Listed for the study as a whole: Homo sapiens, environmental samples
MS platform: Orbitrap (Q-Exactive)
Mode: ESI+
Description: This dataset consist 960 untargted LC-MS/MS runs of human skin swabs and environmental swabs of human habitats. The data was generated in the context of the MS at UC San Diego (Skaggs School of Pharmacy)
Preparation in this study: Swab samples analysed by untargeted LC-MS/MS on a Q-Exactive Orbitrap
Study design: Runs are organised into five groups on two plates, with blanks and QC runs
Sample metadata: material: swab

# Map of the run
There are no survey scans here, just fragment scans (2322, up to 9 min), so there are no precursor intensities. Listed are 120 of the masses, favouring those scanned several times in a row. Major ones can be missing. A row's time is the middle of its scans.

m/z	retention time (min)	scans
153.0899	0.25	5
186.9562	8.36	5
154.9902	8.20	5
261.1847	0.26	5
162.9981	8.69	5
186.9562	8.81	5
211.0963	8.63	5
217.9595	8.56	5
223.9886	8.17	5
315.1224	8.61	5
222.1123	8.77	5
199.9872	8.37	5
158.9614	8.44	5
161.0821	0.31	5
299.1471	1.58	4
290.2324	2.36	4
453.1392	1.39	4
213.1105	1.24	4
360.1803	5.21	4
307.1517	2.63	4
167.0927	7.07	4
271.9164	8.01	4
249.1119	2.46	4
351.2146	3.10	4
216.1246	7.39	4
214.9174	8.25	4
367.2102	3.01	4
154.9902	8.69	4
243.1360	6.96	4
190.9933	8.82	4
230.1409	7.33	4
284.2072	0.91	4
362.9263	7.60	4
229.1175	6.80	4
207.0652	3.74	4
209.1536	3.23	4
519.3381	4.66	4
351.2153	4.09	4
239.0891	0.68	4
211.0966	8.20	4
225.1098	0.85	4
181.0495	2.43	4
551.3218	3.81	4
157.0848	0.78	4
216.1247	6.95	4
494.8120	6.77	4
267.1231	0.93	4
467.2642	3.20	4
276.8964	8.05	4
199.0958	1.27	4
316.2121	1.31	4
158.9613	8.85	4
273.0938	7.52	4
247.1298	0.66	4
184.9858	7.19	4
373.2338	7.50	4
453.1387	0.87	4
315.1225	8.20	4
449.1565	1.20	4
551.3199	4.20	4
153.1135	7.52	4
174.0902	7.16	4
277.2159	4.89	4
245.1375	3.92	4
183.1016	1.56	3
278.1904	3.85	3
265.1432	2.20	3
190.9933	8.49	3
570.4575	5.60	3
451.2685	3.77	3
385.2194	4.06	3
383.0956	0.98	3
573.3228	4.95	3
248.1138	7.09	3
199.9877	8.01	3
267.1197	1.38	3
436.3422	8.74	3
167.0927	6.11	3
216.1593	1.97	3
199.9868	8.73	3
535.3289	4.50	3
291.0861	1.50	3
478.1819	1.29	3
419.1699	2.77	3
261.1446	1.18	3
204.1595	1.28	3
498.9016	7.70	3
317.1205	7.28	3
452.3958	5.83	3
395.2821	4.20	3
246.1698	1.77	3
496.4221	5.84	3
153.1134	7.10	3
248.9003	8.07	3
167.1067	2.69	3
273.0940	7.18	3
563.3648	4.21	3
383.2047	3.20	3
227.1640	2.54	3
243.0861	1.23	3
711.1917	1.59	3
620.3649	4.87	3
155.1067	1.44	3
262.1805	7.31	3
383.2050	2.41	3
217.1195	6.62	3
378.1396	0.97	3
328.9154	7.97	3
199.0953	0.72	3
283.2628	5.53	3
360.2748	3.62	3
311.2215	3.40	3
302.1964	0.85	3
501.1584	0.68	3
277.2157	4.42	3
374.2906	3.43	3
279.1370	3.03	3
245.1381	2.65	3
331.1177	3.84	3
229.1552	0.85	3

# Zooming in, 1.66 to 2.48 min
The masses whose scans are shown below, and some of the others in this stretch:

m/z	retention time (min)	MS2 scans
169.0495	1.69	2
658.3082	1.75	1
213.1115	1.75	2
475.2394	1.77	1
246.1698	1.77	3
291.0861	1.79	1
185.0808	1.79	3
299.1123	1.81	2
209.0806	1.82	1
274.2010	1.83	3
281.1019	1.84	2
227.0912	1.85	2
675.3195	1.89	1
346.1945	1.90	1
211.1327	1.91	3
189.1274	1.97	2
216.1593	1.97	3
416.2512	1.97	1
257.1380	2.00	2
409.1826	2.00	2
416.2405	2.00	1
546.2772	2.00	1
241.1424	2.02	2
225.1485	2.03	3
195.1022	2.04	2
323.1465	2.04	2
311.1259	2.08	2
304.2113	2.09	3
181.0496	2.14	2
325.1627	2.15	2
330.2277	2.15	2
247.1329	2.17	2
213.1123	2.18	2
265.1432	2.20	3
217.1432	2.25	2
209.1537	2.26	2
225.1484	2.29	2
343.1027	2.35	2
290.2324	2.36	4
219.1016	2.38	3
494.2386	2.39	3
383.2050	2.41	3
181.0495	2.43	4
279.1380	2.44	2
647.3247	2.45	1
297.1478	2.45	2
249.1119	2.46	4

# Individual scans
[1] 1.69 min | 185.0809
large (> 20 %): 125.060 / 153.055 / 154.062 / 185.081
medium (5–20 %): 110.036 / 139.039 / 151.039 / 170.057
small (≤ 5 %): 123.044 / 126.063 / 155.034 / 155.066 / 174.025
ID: 3,4,5-Trimethoxyphenol, C9H12O4, [M+H]+, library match (level 2). SMILES COc1cc(O)cc(OC)c1OC. Belongs to Phenols.
Annotated peaks: 185.081 = C9H13O4+ precursor; 155.034 = C7H7O4+ loss of C2H6; 154.062 = C8H10O3+•; 153.055 = C8H9O3+ loss of CH4O; 139.039 = C7H7O3+ loss of C2H6O; 125.060 = C7H9O2+ loss of C2H4O2; 123.044 = C7H7O2+ loss of C2H6O2

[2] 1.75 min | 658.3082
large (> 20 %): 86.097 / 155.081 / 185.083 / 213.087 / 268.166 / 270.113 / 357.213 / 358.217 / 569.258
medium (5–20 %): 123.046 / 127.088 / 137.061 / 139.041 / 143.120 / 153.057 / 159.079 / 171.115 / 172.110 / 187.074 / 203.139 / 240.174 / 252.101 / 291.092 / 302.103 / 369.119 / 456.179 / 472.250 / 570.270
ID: Small ions: 86.097 C5H12N+. Often a marker: 86.097 (leucine or isoleucine immonium); isomers are possible. No confident formula. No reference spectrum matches.

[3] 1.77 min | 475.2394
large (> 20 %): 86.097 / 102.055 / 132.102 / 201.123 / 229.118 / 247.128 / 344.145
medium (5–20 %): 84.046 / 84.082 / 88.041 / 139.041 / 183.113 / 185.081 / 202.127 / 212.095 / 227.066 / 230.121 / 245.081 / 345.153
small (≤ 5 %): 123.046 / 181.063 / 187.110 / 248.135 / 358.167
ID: Likely formula C20H34N4O9 ([M+H]+, ion C20H35N4O9+). Estimated probability 0.95. Class: Polypeptides.
Annotated peaks: 344.145 = C14H22N3O7+ loss of C6H13NO2; 247.128 = C10H19N2O5+; 245.081 = C14H13O4+; 229.118 = C10H17N2O4+; 227.066 = C9H11N2O5+; 201.123 = C9H17N2O3+; 183.113 = C9H15N2O2+; 132.102 = C6H14NO2+; 102.055 = C4H8NO2+; 86.097 = C5H12N+

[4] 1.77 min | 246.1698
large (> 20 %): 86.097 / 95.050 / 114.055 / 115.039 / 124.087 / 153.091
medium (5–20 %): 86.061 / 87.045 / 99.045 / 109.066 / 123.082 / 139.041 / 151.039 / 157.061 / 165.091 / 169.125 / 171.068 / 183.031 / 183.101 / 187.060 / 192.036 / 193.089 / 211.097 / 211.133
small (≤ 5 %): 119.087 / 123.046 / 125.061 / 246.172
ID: Composition C12H24NO4+; not identified further. Estimated probability 0.98.
Annotated peaks: 246.172 = C12H24NO4+ precursor; 211.133 = C12H19O3+ loss of H2O + NH3; 183.101 = C10H15O3+; 165.091 = C10H13O2+; 153.091 = C9H13O2+; 115.039 = C5H7O3+ loss of C7H17NO; 99.045 = C5H7O2+ loss of C7H17NO2; 95.050 = C6H7O+; 87.045 = C4H7O2+ loss of C8H17NO2

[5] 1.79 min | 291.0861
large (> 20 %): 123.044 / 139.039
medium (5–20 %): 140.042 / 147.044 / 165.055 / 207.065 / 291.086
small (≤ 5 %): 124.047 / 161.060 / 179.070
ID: Level 2: epicatechin | C15H14O6 | [M+H]+ | Oc1cc(O)c2c(c1)OC(c1ccc(O)c(O)c1)C(O)C2 Ambiguous: 3`,4,4`,5,7-Pentahydroxyflavan (Oc1cc(O)c2c(c1)OC(c1ccc(O)c(O)c1)CC2O) fits too. Class: Flavonoids.
Annotated peaks: 291.086 = C15H15O6+ precursor; 207.065 = C11H11O4+ loss of C4H4O2; 179.070 = C10H11O3+ loss of C5H4O3; 165.055 = C9H9O3+ loss of C6H6O3; 161.060 = C10H9O2+ loss of C5H6O4; 147.044 = C9H7O2+ loss of C6H8O4; 139.039 = C7H7O3+ loss of C8H8O3; 123.044 = C7H7O2+ loss of C8H8O4

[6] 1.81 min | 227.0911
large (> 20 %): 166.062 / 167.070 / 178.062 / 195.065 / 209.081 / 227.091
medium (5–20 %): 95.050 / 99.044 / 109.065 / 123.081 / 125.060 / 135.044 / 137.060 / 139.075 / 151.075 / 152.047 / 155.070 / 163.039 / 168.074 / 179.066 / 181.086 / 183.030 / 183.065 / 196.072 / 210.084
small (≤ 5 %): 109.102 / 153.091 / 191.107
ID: Composition C11H15O5+; not identified further. May be an in-source fragment. Estimated probability 1.00.
Annotated peaks: 227.091 = C11H15O5+ precursor; 209.081 = C11H13O4+ loss of H2O; 195.065 = C10H11O4+ loss of CH4O; 183.065 = C9H11O4+ loss of C2H4O; 181.086 = C10H13O3+ loss of CH2O2; 178.062 = C10H10O3+•; 167.070 = C9H11O3+ loss of C2H4O2; 166.062 = C9H10O3+•; 163.039 = C9H7O3+; 155.070 = C8H11O3+ loss of C3H4O2; 153.091 = C9H13O2+ loss of C2H2O3; 151.075 = C9H11O2+ loss of C2H4O3; 139.075 = C8H11O2+ loss of C3H4O3; 137.060 = C8H9O2+ loss of C3H6O3; 135.044 = C8H7O2+ loss of C3H8O3; 125.060 = C7H9O2+ loss of C4H6O3; 109.065 = C7H9O+ loss of C4H6O4; 99.044 = C5H7O2+ loss of C6H8O3; 95.050 = C6H7O+ loss of C5H8O4

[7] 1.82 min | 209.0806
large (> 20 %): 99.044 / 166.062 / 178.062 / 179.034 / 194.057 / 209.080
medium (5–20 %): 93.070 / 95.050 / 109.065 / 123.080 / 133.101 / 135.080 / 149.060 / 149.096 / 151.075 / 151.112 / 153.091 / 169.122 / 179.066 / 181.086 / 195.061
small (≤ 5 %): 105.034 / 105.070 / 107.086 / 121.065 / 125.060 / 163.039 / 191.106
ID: Composition C11H13O4+; not identified further. May be an in-source fragment. Estimated probability 0.99.
Annotated peaks: 209.080 = C11H13O4+ precursor; 194.057 = C10H10O4+•; 181.086 = C10H13O3+ loss of CO; 179.034 = C9H7O4+ loss of C2H6; 178.062 = C10H10O3+•; 166.062 = C9H10O3+•; 163.039 = C9H7O3+ loss of C2H6O; 153.091 = C9H13O2+ loss of C2O2; 151.075 = C9H11O2+ loss of C2H2O2; 149.060 = C9H9O2+ loss of C2H4O2; 121.065 = C8H9O+ loss of C3H4O3; 109.065 = C7H9O+ loss of C4H4O3; 107.086 = C8H11+ loss of C3H2O4; 99.044 = C5H7O2+ loss of C6H6O2; 95.050 = C6H7O+ loss of C5H6O3; 93.070 = C7H9+ loss of C4H4O4

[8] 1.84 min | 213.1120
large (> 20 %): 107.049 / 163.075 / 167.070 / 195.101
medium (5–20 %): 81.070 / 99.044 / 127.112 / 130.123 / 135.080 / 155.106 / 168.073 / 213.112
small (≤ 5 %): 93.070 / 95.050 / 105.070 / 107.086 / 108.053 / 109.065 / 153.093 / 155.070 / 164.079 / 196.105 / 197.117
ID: Composition C11H17O4+; not identified further. Estimated probability 1.00. Class: Phenols.
Annotated peaks: 213.112 = C11H17O4+ precursor; 195.101 = C11H15O3+ loss of H2O; 167.070 = C9H11O3+ loss of C2H6O; 163.075 = C10H11O2+; 155.106 = C9H15O2+ loss of C2H2O2; 127.112 = C8H15O+ loss of C3H2O3; 107.086 = C8H11+ loss of C3H6O4; 107.049 = C7H7O+ loss of C4H10O3; 99.044 = C5H7O2+ loss of C6H10O2; 95.050 = C6H7O+ loss of C5H10O3; 81.070 = C6H9+ loss of C5H8O4

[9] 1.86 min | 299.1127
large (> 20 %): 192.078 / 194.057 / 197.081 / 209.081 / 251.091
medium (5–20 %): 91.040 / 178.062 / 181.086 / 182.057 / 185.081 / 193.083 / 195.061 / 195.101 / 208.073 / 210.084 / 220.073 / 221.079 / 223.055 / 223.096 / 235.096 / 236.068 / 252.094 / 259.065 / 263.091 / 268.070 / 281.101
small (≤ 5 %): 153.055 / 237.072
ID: Composition C14H19O7+; not identified further. Estimated probability 0.98.
Annotated peaks: 281.101 = C14H17O6+ loss of H2O; 263.091 = C14H15O5+ loss of 2 H2O; 251.091 = C13H15O5+ loss of CH4O2; 236.068 = C12H12O5+•; 235.096 = C13H15O4+ loss of CH2O2 + H2O; 223.096 = C12H15O4+ loss of C2H4O3; 220.073 = C12H12O4+•; 209.081 = C11H13O4+ loss of C3H6O3; 208.073 = C11H12O4+•; 197.081 = C10H13O4+ loss of C4H6O3; 195.101 = C11H15O3+ loss of C3H4O4; 194.057 = C10H10O4+•; 192.078 = C11H12O3+•; 185.081 = C9H13O4+ loss of C5H6O3; 181.086 = C10H13O3+ loss of C4H6O4; 153.055 = C8H9O3+ loss of C6H10O4; 91.040 = C3H7O3+

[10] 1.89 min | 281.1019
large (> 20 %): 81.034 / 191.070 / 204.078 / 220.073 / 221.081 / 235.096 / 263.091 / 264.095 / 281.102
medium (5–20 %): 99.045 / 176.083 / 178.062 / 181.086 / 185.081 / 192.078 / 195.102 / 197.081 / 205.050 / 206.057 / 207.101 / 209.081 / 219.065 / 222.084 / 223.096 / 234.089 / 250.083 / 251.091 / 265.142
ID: Composition C14H17O6+; not identified further. Estimated probability 0.99.
Annotated peaks: 281.102 = C14H17O6+ precursor; 263.091 = C14H15O5+ loss of H2O; 251.091 = C13H15O5+ loss of CH2O; 235.096 = C13H15O4+ loss of CH2O2; 234.089 = C13H14O4+•; 223.096 = C12H15O4+ loss of C2H2O2; 221.081 = C12H13O4+ loss of C2H4O2; 220.073 = C12H12O4+•; 219.065 = C12H11O4+ loss of C2H6O2; 209.081 = C11H13O4+ loss of C3H4O2; 207.101 = C12H15O3+ loss of C2H2O3; 206.057 = C11H10O4+•; 205.050 = C11H9O4+ loss of C3H8O2; 204.078 = C12H12O3+•; 197.081 = C10H13O4+ loss of C4H4O2; 195.102 = C11H15O3+ loss of C3H2O3; 192.078 = C11H12O3+•; 191.070 = C11H11O3+ loss of C3H6O3; 185.081 = C9H13O4+ loss of C5H4O2; 181.086 = C10H13O3+ loss of C4H4O3; 99.045 = C5H7O2+ loss of C9H10O4; 81.034 = C5H5O+

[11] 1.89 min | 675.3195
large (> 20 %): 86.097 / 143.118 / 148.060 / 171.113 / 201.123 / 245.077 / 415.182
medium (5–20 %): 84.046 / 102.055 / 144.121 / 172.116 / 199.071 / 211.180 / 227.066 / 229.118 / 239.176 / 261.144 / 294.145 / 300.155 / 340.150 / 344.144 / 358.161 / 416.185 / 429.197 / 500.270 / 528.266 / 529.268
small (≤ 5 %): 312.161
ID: Likely formula C28H46N6O13 ([M+H]+, ion C28H47N6O13+). Estimated probability 1.00.
Annotated peaks: 340.150 = C15H22N3O6+; 312.161 = C19H22NO3+; 300.155 = C13H22N3O5+; 294.145 = C14H20N3O4+; 261.144 = C11H21N2O5+; 245.077 = C9H13N2O6+; 239.176 = C13H23N2O2+; 229.118 = C10H17N2O4+; 227.066 = C9H11N2O5+; 211.180 = C12H23N2O+; 201.123 = C9H17N2O3+; 199.071 = C8H11N2O4+; 171.113 = C8H15N2O2+; 148.060 = C5H10NO4+; 143.118 = C7H15N2O+; 102.055 = C4H8NO2+; 86.097 = C5H12N+

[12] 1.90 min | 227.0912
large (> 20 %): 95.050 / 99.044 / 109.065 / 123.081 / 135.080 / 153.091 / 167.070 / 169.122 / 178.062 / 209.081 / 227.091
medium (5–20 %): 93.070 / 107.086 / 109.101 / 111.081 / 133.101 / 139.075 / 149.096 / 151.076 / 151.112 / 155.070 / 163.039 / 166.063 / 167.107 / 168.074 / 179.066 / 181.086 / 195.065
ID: Composition C11H15O5+; not identified further. May be an in-source fragment. Estimated probability 0.99.
Annotated peaks: 227.091 = C11H15O5+ precursor; 209.081 = C11H13O4+ loss of H2O; 195.065 = C10H11O4+ loss of CH4O; 181.086 = C10H13O3+ loss of CH2O2; 178.062 = C10H10O3+•; 167.070 = C9H11O3+ loss of C2H4O2; 166.063 = C9H10O3+•; 163.039 = C9H7O3+; 155.070 = C8H11O3+ loss of C3H4O2; 153.091 = C9H13O2+ loss of C2H2O3; 151.076 = C9H11O2+ loss of C2H4O3; 149.096 = C10H13O+ loss of CH2O4; 139.075 = C8H11O2+ loss of C3H4O3; 111.081 = C7H11O+ loss of C4H4O4; 109.101 = C8H13+ loss of C3H2O5; 109.065 = C7H9O+ loss of C4H6O4; 107.086 = C8H11+ loss of C3H4O5; 99.044 = C5H7O2+ loss of C6H8O3; 95.050 = C6H7O+ loss of C5H8O4; 93.070 = C7H9+ loss of C4H6O5

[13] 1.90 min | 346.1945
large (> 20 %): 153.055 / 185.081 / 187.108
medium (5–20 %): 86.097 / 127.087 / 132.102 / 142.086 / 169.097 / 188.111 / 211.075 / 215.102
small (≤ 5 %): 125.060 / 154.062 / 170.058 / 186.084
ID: Likely formula C15H27N3O6 ([M+H]+, ion C15H28N3O6+). Estimated probability 0.93.
Annotated peaks: 215.102 = C9H15N2O4+ loss of C6H13NO2; 187.108 = C8H15N2O3+ loss of C7H13NO3; 185.081 = C9H13O4+ loss of C6H15N3O2; 169.097 = C8H13N2O2+ loss of C7H15NO4; 153.055 = C8H9O3+ loss of C7H19N3O3; 142.086 = C7H12NO2+; 132.102 = C6H14NO2+; 127.087 = C6H11N2O+; 86.097 = C5H12N+

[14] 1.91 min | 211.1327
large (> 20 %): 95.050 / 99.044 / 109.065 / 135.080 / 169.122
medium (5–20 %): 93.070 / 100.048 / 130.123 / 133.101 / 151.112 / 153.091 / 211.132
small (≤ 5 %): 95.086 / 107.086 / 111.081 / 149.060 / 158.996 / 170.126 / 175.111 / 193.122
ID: Composition C12H19O3+; not identified further. Estimated probability 1.00.
Annotated peaks: 211.132 = C12H19O3+ precursor; 175.111 = C12H15O+ loss of 2 H2O; 169.122 = C10H17O2+ loss of C2H2O; 153.091 = C9H13O2+ loss of C3H6O; 151.112 = C10H15O+ loss of C2H4O2; 133.101 = C10H13+ loss of C2H6O3; 111.081 = C7H11O+ loss of C5H8O2; 109.065 = C7H9O+ loss of C5H10O2; 107.086 = C8H11+ loss of C4H8O3; 99.044 = C5H7O2+ loss of C7H12O; 95.086 = C7H11+ loss of C5H8O3; 95.050 = C6H7O+ loss of C6H12O2; 93.070 = C7H9+ loss of C5H10O3

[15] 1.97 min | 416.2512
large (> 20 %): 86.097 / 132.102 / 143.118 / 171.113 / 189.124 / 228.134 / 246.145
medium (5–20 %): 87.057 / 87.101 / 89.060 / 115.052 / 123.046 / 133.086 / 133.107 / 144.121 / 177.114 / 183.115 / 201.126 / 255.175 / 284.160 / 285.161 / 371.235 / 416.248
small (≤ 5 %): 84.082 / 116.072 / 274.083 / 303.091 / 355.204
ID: Tentatively CC(C)CC(NC(=O)CNC(=O)CNC(=O)C(CC(C)C)NC(=O)CN)C(=O)O or a related isomer (C18H33N5O6, [M+H]+). Estimated probability 0.51. Class: Polypeptides.
Structure candidates for C18H33N5O6 [M+H]+, most likely first: CC(C)CC(NC(=O)CNC(=O)CNC(=O)C(CC(C)C)NC(=O)CN)C(=O)O 21%; none of these 79%
Annotated peaks: 416.248 = C18H34N5O6+ precursor; 285.161 = C17H21N2O2+; 284.160 = C13H22N3O4+ loss of C5H12N2O2; 246.145 = C10H20N3O4+ loss of C8H14N2O2; 228.134 = C10H18N3O3+ loss of C8H16N2O3; 189.124 = C8H17N2O3+; 177.114 = C9H13N4+; 171.113 = C8H15N2O2+; 143.118 = C7H15N2O+; 133.086 = C6H13O3+; 132.102 = C6H14NO2+; 89.060 = C4H9O2+; 86.097 = C5H12N+

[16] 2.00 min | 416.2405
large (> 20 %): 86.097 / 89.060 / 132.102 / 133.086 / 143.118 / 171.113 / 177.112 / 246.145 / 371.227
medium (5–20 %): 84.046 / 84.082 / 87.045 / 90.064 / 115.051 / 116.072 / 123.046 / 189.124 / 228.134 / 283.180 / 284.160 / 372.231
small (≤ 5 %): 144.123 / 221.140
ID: Small ions: 143.118 C7H15N2O+, 133.086 C6H13O3+, 132.102 C6H14NO2+, 89.060 C4H9O2+, 86.097 C5H12N+. Often a marker: 133.086 (polyethylene glycol unit), 89.060 (polyethylene glycol unit), 86.097 (leucine or isoleucine immonium); isomers are possible. No confident formula. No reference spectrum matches.

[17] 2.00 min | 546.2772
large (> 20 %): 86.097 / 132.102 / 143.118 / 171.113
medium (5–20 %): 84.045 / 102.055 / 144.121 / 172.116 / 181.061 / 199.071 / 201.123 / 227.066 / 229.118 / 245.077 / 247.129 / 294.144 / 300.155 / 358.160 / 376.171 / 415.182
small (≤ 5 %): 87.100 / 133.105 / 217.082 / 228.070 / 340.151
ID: Likely formula C23H39N5O10 ([M+H]+, ion C23H40N5O10+). Estimated probability 0.98.
Annotated peaks: 415.182 = C17H27N4O8+ loss of C6H13NO2; 376.171 = C15H26N3O8+ loss of C8H14N2O2; 358.160 = C15H24N3O7+ loss of C8H16N2O3; 340.151 = C15H22N3O6+; 300.155 = C13H22N3O5+; 294.144 = C14H20N3O4+; 247.129 = C10H19N2O5+; 245.077 = C9H13N2O6+; 229.118 = C10H17N2O4+; 227.066 = C9H11N2O5+; 217.082 = C8H13N2O5+; 201.123 = C9H17N2O3+; 199.071 = C8H11N2O4+; 181.061 = C8H9N2O3+; 171.113 = C8H15N2O2+; 143.118 = C7H15N2O+; 132.102 = C6H14NO2+; 102.055 = C4H8NO2+; 86.097 = C5H12N+; 84.045 = C4H6NO+

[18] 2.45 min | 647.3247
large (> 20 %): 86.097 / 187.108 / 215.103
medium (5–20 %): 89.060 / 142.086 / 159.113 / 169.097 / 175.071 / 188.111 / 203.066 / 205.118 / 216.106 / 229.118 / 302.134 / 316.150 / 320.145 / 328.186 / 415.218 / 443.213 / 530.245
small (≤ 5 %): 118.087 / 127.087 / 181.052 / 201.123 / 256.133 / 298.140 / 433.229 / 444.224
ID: Likely formula C27H46N6O12 ([M+H]+, ion C27H47N6O12+). Estimated probability 0.99. Class: Polypeptides.
Annotated peaks: 530.245 = C22H36N5O10+ loss of C5H11NO2; 328.186 = C15H26N3O5+; 316.150 = C13H22N3O6+; 302.134 = C12H20N3O6+; 229.118 = C10H17N2O4+; 215.103 = C9H15N2O4+; 205.118 = C8H17N2O4+; 203.066 = C7H11N2O5+; 201.123 = C9H17N2O3+; 187.108 = C8H15N2O3+; 175.071 = C6H11N2O4+; 169.097 = C8H13N2O2+; 159.113 = C7H15N2O2+; 142.086 = C7H12NO2+; 127.087 = C6H11N2O+; 118.087 = C5H12NO2+; 89.060 = C4H9O2+; 86.097 = C5H12N+

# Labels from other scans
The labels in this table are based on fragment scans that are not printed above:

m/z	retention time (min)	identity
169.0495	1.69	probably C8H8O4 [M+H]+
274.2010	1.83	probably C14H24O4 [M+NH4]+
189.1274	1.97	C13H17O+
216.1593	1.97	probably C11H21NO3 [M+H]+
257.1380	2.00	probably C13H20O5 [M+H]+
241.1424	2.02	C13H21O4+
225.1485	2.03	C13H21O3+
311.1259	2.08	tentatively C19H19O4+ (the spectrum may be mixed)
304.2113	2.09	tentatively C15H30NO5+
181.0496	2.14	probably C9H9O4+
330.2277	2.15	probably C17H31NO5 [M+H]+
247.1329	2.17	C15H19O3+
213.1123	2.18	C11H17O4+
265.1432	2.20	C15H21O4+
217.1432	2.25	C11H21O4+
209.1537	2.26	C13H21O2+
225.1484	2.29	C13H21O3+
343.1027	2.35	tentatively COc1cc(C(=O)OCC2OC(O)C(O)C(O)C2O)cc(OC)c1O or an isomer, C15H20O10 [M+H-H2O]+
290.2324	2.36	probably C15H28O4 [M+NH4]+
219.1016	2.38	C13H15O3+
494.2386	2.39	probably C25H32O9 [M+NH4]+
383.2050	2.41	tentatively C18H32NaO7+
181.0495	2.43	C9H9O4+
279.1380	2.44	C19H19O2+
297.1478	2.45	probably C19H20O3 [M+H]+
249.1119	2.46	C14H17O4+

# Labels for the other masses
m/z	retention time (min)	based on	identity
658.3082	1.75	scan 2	no label
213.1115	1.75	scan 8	C11H17O4+
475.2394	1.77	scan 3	probably C20H34N4O9 [M+H]+
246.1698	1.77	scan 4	C12H24NO4+
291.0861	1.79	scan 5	putatively epicatechin or an isomer, C15H14O6 [M+H]+
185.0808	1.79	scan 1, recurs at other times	putatively 3,4,5-Trimethoxyphenol, C9H12O4 [M+H]+ (perhaps background, or a peak's tail)
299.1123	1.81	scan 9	C14H19O7+
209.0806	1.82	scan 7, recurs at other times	C11H13O4+ (perhaps background, or a peak's tail)
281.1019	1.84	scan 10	C14H17O6+
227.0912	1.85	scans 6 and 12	C11H15O5+
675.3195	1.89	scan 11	probably C28H46N6O13 [M+H]+
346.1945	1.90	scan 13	probably C15H27N3O6 [M+H]+
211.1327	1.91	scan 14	C12H19O3+
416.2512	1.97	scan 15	tentatively CC(C)CC(NC(=O)CNC(=O)CNC(=O)C(CC(C)C)NC(=O)CN)C(=O)O or an isomer, C18H33N5O6 [M+H]+
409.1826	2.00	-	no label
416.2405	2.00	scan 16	no label
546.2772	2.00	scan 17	probably C23H39N5O10 [M+H]+
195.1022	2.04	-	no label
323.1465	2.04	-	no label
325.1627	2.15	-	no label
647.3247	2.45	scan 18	probably C27H46N6O12 [M+H]+